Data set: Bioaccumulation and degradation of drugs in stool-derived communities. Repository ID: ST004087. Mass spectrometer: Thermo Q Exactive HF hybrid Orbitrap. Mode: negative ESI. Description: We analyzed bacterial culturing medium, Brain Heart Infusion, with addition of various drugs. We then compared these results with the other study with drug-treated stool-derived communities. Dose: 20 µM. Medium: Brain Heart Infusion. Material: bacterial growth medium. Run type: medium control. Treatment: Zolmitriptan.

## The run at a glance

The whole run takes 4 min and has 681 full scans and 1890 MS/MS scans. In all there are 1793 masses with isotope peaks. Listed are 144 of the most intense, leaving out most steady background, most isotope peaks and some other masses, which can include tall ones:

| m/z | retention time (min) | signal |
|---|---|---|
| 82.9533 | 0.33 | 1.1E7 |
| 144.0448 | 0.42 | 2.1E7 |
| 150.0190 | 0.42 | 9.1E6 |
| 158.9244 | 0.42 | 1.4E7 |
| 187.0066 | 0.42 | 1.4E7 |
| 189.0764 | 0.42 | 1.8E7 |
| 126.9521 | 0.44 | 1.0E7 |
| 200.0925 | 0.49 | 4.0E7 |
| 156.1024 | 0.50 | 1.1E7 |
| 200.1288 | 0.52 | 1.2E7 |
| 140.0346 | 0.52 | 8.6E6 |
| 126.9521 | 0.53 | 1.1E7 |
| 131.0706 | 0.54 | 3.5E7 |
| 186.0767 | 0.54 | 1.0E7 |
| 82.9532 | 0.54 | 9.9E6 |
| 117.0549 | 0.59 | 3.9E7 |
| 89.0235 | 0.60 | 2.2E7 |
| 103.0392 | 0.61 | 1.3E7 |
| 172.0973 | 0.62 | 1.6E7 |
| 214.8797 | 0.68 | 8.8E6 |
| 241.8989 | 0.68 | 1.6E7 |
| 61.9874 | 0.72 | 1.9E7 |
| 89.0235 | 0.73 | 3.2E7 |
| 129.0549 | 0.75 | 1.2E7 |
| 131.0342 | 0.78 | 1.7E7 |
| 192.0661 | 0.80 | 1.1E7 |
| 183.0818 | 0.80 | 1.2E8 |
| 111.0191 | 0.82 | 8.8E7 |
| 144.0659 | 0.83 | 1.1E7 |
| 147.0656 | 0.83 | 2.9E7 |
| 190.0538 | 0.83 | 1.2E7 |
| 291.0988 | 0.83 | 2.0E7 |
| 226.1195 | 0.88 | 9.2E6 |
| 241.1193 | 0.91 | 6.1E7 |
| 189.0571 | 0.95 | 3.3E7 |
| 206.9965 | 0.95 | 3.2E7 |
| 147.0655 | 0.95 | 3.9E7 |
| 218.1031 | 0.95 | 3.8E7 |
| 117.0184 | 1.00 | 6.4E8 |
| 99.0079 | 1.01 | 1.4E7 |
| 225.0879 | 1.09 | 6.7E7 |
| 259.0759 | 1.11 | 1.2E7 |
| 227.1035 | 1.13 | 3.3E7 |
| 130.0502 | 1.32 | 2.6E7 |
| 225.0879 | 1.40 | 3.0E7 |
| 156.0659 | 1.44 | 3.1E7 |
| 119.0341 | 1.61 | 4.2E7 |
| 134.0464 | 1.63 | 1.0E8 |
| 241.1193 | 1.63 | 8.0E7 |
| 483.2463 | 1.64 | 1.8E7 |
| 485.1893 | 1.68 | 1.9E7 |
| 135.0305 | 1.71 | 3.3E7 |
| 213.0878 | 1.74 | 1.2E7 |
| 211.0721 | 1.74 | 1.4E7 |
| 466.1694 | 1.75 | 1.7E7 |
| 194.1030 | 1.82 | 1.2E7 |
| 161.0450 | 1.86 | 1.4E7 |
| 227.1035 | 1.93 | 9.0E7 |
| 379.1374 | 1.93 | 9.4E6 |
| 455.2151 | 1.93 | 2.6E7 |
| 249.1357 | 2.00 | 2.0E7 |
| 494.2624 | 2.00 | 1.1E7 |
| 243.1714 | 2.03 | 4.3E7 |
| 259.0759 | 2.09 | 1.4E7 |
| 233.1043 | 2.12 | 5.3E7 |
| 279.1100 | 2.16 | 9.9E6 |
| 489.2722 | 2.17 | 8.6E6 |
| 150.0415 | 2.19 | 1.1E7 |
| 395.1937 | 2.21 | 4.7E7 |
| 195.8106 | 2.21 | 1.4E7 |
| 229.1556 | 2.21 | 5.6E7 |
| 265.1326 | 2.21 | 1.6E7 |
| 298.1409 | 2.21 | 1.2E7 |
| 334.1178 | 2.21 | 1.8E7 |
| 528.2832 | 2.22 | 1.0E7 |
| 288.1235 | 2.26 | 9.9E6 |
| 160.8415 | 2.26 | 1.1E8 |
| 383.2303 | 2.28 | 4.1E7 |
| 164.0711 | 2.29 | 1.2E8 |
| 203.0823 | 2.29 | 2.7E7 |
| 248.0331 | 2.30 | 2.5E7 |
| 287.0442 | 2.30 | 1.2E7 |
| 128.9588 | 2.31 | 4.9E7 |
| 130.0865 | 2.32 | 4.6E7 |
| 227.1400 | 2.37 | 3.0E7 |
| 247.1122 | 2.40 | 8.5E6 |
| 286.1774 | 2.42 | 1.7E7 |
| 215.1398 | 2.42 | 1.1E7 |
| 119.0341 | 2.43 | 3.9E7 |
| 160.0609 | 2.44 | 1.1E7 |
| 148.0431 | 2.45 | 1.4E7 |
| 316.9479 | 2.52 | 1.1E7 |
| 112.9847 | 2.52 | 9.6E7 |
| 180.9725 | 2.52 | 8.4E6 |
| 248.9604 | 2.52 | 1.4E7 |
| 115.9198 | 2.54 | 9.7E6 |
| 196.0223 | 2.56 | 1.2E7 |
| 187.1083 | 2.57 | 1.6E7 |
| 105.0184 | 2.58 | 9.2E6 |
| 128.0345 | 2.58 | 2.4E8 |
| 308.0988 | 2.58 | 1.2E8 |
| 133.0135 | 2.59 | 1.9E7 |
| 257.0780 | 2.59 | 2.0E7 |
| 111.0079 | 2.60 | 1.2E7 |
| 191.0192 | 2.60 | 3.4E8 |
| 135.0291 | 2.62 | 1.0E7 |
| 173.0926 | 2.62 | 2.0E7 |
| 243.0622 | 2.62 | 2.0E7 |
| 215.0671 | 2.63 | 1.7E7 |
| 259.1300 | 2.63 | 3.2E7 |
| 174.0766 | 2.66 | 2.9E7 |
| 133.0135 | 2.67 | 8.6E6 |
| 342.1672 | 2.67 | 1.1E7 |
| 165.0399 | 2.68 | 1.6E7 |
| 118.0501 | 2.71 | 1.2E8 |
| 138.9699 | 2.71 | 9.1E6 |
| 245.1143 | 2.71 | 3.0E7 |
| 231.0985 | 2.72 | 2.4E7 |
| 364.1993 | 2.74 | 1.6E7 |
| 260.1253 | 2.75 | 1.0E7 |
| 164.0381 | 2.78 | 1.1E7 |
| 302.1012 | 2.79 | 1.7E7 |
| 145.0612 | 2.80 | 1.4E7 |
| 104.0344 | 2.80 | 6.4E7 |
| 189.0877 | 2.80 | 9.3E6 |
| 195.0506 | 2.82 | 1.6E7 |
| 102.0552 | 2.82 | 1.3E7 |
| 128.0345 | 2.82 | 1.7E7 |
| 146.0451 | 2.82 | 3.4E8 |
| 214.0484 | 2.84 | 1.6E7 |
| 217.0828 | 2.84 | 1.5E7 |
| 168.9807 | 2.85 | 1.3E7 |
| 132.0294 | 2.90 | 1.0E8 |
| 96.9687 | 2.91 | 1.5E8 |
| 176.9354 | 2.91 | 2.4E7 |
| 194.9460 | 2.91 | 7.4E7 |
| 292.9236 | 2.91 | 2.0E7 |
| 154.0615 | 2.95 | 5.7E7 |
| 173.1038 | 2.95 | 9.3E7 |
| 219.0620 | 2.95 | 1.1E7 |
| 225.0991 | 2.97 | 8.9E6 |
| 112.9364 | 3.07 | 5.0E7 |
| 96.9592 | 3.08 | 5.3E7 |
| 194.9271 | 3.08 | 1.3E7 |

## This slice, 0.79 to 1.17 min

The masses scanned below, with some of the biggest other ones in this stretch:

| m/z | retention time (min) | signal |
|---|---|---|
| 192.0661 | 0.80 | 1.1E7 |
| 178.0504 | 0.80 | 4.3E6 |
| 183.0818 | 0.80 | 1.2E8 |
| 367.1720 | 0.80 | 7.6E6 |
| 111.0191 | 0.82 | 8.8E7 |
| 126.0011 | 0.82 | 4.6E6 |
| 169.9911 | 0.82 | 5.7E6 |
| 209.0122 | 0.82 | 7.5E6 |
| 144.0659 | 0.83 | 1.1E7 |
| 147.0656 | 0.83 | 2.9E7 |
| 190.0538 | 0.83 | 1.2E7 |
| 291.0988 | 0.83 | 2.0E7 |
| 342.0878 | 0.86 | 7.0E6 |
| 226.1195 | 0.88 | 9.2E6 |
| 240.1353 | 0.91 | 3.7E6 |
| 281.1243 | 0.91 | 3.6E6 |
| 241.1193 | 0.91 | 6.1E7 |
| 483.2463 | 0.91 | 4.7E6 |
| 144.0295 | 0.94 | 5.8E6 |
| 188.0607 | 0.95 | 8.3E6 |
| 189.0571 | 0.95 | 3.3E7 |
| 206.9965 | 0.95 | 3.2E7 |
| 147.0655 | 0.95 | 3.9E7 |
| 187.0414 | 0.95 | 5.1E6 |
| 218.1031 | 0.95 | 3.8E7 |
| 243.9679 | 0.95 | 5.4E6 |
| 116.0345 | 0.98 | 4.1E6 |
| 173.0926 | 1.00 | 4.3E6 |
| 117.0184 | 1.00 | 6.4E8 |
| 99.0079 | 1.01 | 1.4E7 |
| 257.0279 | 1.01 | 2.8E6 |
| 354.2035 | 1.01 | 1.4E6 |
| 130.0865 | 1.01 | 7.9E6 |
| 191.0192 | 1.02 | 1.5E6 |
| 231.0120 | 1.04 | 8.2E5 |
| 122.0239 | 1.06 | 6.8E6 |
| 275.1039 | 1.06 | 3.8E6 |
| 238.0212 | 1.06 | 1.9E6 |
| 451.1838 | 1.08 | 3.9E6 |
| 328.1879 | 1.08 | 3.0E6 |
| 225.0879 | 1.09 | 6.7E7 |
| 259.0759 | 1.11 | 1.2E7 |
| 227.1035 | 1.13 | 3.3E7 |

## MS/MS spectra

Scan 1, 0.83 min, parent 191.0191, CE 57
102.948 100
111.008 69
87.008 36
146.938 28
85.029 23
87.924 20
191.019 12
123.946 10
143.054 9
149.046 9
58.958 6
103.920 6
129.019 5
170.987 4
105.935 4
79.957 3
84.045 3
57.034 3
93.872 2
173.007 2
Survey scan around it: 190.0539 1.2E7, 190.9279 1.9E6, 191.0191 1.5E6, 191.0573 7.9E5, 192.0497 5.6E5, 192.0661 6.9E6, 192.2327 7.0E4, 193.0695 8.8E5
Composition C6H7O7-; not identified further. A better scan would help confirm this. The spectrum may be mixed.

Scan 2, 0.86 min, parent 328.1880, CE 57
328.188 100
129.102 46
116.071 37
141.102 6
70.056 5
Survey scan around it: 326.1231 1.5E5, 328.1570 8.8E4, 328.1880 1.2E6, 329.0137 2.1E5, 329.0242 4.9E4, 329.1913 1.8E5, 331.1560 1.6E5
Tentative composition C15H26N3O5-. Estimated probability 0.56.
Fragment ions: m/z 116.071 C5H10NO2- | m/z 129.102 C6H13N2O- | m/z 141.102 C7H13N2O- | m/z 328.188 C15H26N3O5- (precursor)

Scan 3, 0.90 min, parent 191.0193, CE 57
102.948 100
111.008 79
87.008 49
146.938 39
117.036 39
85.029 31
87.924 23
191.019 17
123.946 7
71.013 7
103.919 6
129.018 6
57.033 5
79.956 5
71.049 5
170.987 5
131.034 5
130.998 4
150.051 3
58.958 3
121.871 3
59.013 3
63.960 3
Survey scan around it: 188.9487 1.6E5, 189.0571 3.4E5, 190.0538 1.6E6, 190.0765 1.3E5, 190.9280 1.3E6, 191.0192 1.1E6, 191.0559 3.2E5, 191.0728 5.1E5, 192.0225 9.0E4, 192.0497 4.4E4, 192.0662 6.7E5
[M-H]- of C6H8O7, probably Citric acid, O=C(O)CC(O)(CC(=O)O)C(=O)O. The spectrum may be mixed.

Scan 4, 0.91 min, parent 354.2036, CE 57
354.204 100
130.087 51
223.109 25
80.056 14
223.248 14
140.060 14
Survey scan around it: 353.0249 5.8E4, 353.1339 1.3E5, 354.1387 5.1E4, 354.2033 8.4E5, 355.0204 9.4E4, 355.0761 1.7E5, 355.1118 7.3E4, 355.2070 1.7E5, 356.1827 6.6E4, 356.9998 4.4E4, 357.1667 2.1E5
Tentative composition C17H28N3O5-. A better scan would help confirm this. Estimated probability 0.72.
Fragment ions: m/z 130.087 C6H12NO2- | m/z 223.109 C11H15N2O3- | m/z 354.204 C17H28N3O5- (precursor)

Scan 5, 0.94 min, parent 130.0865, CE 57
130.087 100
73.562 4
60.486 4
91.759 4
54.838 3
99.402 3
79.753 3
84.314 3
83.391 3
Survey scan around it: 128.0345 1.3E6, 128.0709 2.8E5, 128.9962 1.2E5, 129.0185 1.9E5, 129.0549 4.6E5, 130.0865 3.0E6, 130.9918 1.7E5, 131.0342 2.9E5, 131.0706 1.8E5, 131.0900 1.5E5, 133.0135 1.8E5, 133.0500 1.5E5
Tentative composition C6H12NO2-. A better scan would help confirm this.

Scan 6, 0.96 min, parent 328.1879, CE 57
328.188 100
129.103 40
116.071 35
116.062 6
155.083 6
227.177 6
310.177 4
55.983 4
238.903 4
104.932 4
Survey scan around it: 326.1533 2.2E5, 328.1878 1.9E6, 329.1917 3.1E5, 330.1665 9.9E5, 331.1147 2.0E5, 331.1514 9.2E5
Composition C15H26N3O5-; not identified further. Estimated probability 0.94.
Fragment ions: m/z 116.071 C5H10NO2- | m/z 129.103 C6H13N2O- | m/z 155.083 C7H11N2O2- | m/z 227.177 C12H23N2O2- | m/z 310.177 C15H24N3O4- (loss of H2O) | m/z 328.188 C15H26N3O5- (precursor)

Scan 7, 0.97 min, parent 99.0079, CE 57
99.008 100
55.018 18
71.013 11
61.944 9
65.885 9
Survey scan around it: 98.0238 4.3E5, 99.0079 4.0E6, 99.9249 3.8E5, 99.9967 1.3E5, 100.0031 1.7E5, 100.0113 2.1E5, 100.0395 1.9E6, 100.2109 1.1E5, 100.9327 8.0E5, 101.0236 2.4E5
C4H3O3-; most likely C4H4O3 as [M-H]-. No structure assigned. Estimated probability 0.89.
Structure candidates for C4H4O3 [M-H]-, most likely first: Succinic anhydride, O=C1CCC(=O)O1 0.14 | other 0.86
Fragment ions: m/z 55.018 C3H3O- (loss of CO2) | m/z 71.013 C3H3O2- (loss of CO) | m/z 99.008 C4H3O3- (precursor)

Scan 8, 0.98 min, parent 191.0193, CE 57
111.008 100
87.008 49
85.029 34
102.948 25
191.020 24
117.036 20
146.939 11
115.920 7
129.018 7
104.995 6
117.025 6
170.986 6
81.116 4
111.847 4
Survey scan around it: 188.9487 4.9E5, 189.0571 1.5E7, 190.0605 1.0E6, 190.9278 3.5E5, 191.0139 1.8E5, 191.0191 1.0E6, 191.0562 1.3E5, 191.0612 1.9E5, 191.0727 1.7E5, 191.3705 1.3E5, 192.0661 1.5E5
[M-H]-, C6H8O7, O=C(O)CC(O)(CC(=O)O)C(=O)O, Citric acid [level 2]. Belongs to Organic acids and derivatives > Carboxylic acids and derivatives.
Fragment ions: m/z 85.029 C4H5O2- | m/z 87.008 C3H3O3- | m/z 111.008 C5H3O3- (loss of CH4O4) | m/z 129.018 C5H5O4- (loss of CH2O3) | m/z 191.020 C6H7O7- (precursor)

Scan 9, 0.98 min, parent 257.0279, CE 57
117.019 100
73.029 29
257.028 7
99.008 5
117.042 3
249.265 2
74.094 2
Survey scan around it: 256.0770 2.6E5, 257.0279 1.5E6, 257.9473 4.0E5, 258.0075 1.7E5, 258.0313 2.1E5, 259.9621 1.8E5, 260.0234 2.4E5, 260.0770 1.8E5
Tentative composition C10H9O8-. A better scan would help confirm this. Estimated probability 0.69.
Fragment ions: m/z 73.029 C3H5O2- | m/z 99.008 C4H3O3- | m/z 117.019 C4H5O4- | m/z 257.028 C10H9O8- (precursor)

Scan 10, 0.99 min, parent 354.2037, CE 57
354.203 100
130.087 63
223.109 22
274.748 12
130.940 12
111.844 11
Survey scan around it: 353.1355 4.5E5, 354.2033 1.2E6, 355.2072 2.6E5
Tentative composition C17H28N3O5-. A better scan would help confirm this. Estimated probability 0.72.
Fragment ions: m/z 130.087 C6H12NO2- | m/z 223.109 C11H15N2O3- | m/z 354.203 C17H28N3O5- (precursor)

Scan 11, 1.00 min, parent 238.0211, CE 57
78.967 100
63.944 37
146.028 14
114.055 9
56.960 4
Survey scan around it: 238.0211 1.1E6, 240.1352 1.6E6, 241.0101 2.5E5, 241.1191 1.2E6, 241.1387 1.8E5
C7H12NO4S2-; most likely C7H13NO4S2 as [M-H]-. No structure assigned. Estimated probability 0.98. Likely class: Carboxylic acids and derivatives.
Structure candidates for C7H13NO4S2 [M-H]-, most likely first: CSSCC(NC(=O)C(C)O)C(=O)O (in silico) 0.08 | CSSCC(NC(C)C(=O)O)C(=O)O (in silico) 0.07 | other 0.85
Fragment ions: m/z 78.967 CH3S2- | m/z 114.055 C5H8NO2- | m/z 146.028 C5H8NO2S- (loss of C2H4O2S)

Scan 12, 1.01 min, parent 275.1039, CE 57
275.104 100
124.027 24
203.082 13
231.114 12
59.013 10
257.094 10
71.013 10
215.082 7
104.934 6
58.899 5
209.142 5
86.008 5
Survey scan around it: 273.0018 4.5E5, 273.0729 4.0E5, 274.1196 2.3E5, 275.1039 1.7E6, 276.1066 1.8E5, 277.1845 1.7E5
Composition C14H15N2O4-; not identified further. Estimated probability 0.98.
Fragment ions: m/z 59.013 C2H3O2- | m/z 71.013 C3H3O2- | m/z 203.082 C11H11N2O2- (loss of C3H4O2) | m/z 215.082 C12H11N2O2- (loss of C2H4O2) | m/z 231.114 C13H15N2O2- (loss of CO2) | m/z 275.104 C14H15N2O4- (precursor)

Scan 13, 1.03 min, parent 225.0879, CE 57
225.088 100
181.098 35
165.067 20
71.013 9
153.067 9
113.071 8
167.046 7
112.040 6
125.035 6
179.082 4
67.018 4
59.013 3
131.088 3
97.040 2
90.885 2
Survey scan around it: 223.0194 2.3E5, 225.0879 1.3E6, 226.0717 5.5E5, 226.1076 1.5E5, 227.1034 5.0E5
Composition C10H13N2O4-; not identified further. Estimated probability 1.00. Likely class: Carboxylic acids and derivatives.
Fragment ions: m/z 59.013 C2H3O2- | m/z 67.018 C4H3O- | m/z 71.013 C3H3O2- | m/z 97.040 C4H5N2O- | m/z 112.040 C5H6NO2- | m/z 113.071 C5H9N2O- | m/z 125.035 C5H5N2O2- | m/z 153.067 C7H9N2O2- (loss of C3H4O2) | m/z 165.067 C8H9N2O2- (loss of C2H4O2) | m/z 167.046 C7H7N2O3- (loss of C3H6O) | m/z 179.082 C9H11N2O2- (loss of CH2O2) | m/z 181.098 C9H13N2O2- (loss of CO2) | m/z 225.088 C10H13N2O4- (precursor)

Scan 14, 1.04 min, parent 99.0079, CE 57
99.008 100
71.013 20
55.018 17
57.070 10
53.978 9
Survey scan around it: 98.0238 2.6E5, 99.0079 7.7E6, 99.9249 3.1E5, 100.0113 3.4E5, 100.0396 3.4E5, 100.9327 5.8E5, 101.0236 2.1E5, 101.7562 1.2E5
C4H3O3-; most likely C4H4O3 as [M-H]-. No structure assigned. Estimated probability 0.91.
Structure candidates for C4H4O3 [M-H]-, most likely first: Succinic anhydride, O=C1CCC(=O)O1 0.41 | 3-hydroxycyclobutane-1,2-dione, O=C1CC(O)C1=O 0.05 | other 0.54
Fragment ions: m/z 55.018 C3H3O- (loss of CO2) | m/z 71.013 C3H3O2- (loss of CO) | m/z 99.008 C4H3O3- (precursor)

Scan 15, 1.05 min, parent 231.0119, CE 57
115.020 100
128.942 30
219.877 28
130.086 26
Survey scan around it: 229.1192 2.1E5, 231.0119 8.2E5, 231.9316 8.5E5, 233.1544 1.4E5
Composition C6H6F3O6-; not identified further. Another ion of the same compound would help confirm this. Estimated probability 0.98.

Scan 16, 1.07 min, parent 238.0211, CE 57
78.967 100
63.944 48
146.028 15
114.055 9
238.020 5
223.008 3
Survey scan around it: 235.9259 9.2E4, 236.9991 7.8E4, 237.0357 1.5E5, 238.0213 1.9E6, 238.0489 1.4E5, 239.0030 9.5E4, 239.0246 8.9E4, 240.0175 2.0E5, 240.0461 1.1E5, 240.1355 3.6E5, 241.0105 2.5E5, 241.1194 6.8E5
C7H12NO4S2-; most likely C7H13NO4S2 as [M-H]-. No structure assigned. Estimated probability 0.98. Likely class: Carboxylic acids and derivatives.
Structure candidates for C7H13NO4S2 [M-H]-, most likely first: CSSCC(NC(=O)C(C)O)C(=O)O (in silico) 0.08 | CSSCC(NC(C)C(=O)O)C(=O)O (in silico) 0.07 | other 0.85
Fragment ions: m/z 78.967 CH3S2- | m/z 114.055 C5H8NO2- | m/z 146.028 C5H8NO2S- (loss of C2H4O2S) | m/z 238.020 C7H12NO4S2- (precursor)

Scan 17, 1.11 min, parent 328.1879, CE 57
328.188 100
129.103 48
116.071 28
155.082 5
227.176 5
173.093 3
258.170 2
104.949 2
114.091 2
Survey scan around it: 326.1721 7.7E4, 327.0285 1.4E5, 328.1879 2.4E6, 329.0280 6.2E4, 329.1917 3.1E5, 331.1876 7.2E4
Composition C15H26N3O5-; not identified further. Estimated probability 0.94.
Fragment ions: m/z 116.071 C5H10NO2- | m/z 129.103 C6H13N2O- | m/z 155.082 C7H11N2O2- | m/z 173.093 C7H13N2O3- | m/z 227.176 C12H23N2O2- | m/z 258.170 C13H24NO4- (loss of C2H2N2O) | m/z 328.188 C15H26N3O5- (precursor)

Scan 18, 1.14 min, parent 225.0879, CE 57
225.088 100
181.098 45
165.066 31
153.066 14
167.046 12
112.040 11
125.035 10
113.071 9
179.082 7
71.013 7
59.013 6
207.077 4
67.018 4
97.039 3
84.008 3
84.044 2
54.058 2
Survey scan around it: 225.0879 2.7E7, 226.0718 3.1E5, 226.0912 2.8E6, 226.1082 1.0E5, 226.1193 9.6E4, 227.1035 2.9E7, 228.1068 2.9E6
Composition C10H13N2O4-; not identified further. Estimated probability 1.00. Likely class: Carboxylic acids and derivatives.
Fragment ions: m/z 59.013 C2H3O2- | m/z 67.018 C4H3O- | m/z 71.013 C3H3O2- | m/z 84.008 C3H2NO2- | m/z 84.044 C4H6NO- | m/z 97.039 C4H5N2O- | m/z 112.040 C5H6NO2- | m/z 113.071 C5H9N2O- | m/z 125.035 C5H5N2O2- | m/z 153.066 C7H9N2O2- (loss of C3H4O2) | m/z 165.066 C8H9N2O2- (loss of C2H4O2) | m/z 167.046 C7H7N2O3- (loss of C3H6O) | m/z 179.082 C9H11N2O2- (loss of CH2O2) | m/z 181.098 C9H13N2O2- (loss of CO2) | m/z 207.077 C10H11N2O3- (loss of H2O) | m/z 225.088 C10H13N2O4- (precursor)

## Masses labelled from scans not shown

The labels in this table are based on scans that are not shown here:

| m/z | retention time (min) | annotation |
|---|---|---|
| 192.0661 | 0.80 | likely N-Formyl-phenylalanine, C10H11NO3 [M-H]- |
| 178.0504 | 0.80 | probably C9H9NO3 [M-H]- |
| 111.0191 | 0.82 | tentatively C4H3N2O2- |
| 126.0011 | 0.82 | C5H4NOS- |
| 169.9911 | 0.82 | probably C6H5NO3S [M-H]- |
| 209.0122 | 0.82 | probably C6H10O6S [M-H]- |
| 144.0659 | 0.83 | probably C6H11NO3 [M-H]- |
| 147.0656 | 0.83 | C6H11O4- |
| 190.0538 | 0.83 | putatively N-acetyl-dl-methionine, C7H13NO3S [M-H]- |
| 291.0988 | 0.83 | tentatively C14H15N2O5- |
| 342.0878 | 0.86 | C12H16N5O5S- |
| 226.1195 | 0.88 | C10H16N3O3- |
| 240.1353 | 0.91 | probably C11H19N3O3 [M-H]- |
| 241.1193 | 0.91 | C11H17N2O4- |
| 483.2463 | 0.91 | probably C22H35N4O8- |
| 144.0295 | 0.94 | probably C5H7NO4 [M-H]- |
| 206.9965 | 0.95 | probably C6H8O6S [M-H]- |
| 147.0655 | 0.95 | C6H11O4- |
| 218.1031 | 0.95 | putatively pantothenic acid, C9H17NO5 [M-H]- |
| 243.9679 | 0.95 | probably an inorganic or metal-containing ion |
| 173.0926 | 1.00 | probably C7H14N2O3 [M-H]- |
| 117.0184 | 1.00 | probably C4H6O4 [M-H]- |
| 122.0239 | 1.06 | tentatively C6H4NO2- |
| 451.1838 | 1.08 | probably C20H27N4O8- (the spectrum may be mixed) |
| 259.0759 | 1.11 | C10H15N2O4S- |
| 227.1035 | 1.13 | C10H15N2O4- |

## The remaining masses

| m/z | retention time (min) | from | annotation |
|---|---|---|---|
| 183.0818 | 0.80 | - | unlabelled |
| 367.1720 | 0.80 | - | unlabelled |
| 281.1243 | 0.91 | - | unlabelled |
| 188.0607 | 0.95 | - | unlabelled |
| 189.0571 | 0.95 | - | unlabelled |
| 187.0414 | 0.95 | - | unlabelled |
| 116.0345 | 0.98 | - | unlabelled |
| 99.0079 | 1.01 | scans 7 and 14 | probably C4H4O3 [M-H]- |
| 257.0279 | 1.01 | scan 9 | tentatively C10H9O8- |
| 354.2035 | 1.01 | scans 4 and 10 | tentatively C17H28N3O5- |
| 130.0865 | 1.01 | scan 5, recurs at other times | tentatively C6H12NO2- (perhaps background, or a peak's tail) |
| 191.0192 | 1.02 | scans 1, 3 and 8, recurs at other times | likely Citric acid, C6H8O7 [M-H]- (the spectrum may be mixed) (perhaps background, or a peak's tail) |
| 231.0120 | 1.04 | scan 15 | probably C6H6F3O6- |
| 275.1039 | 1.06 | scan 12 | C14H15N2O4- |
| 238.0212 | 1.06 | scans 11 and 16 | probably C7H13NO4S2 [M-H]- |
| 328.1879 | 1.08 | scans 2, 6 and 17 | tentatively C15H26N3O5- |
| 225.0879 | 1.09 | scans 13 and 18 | C10H13N2O4- |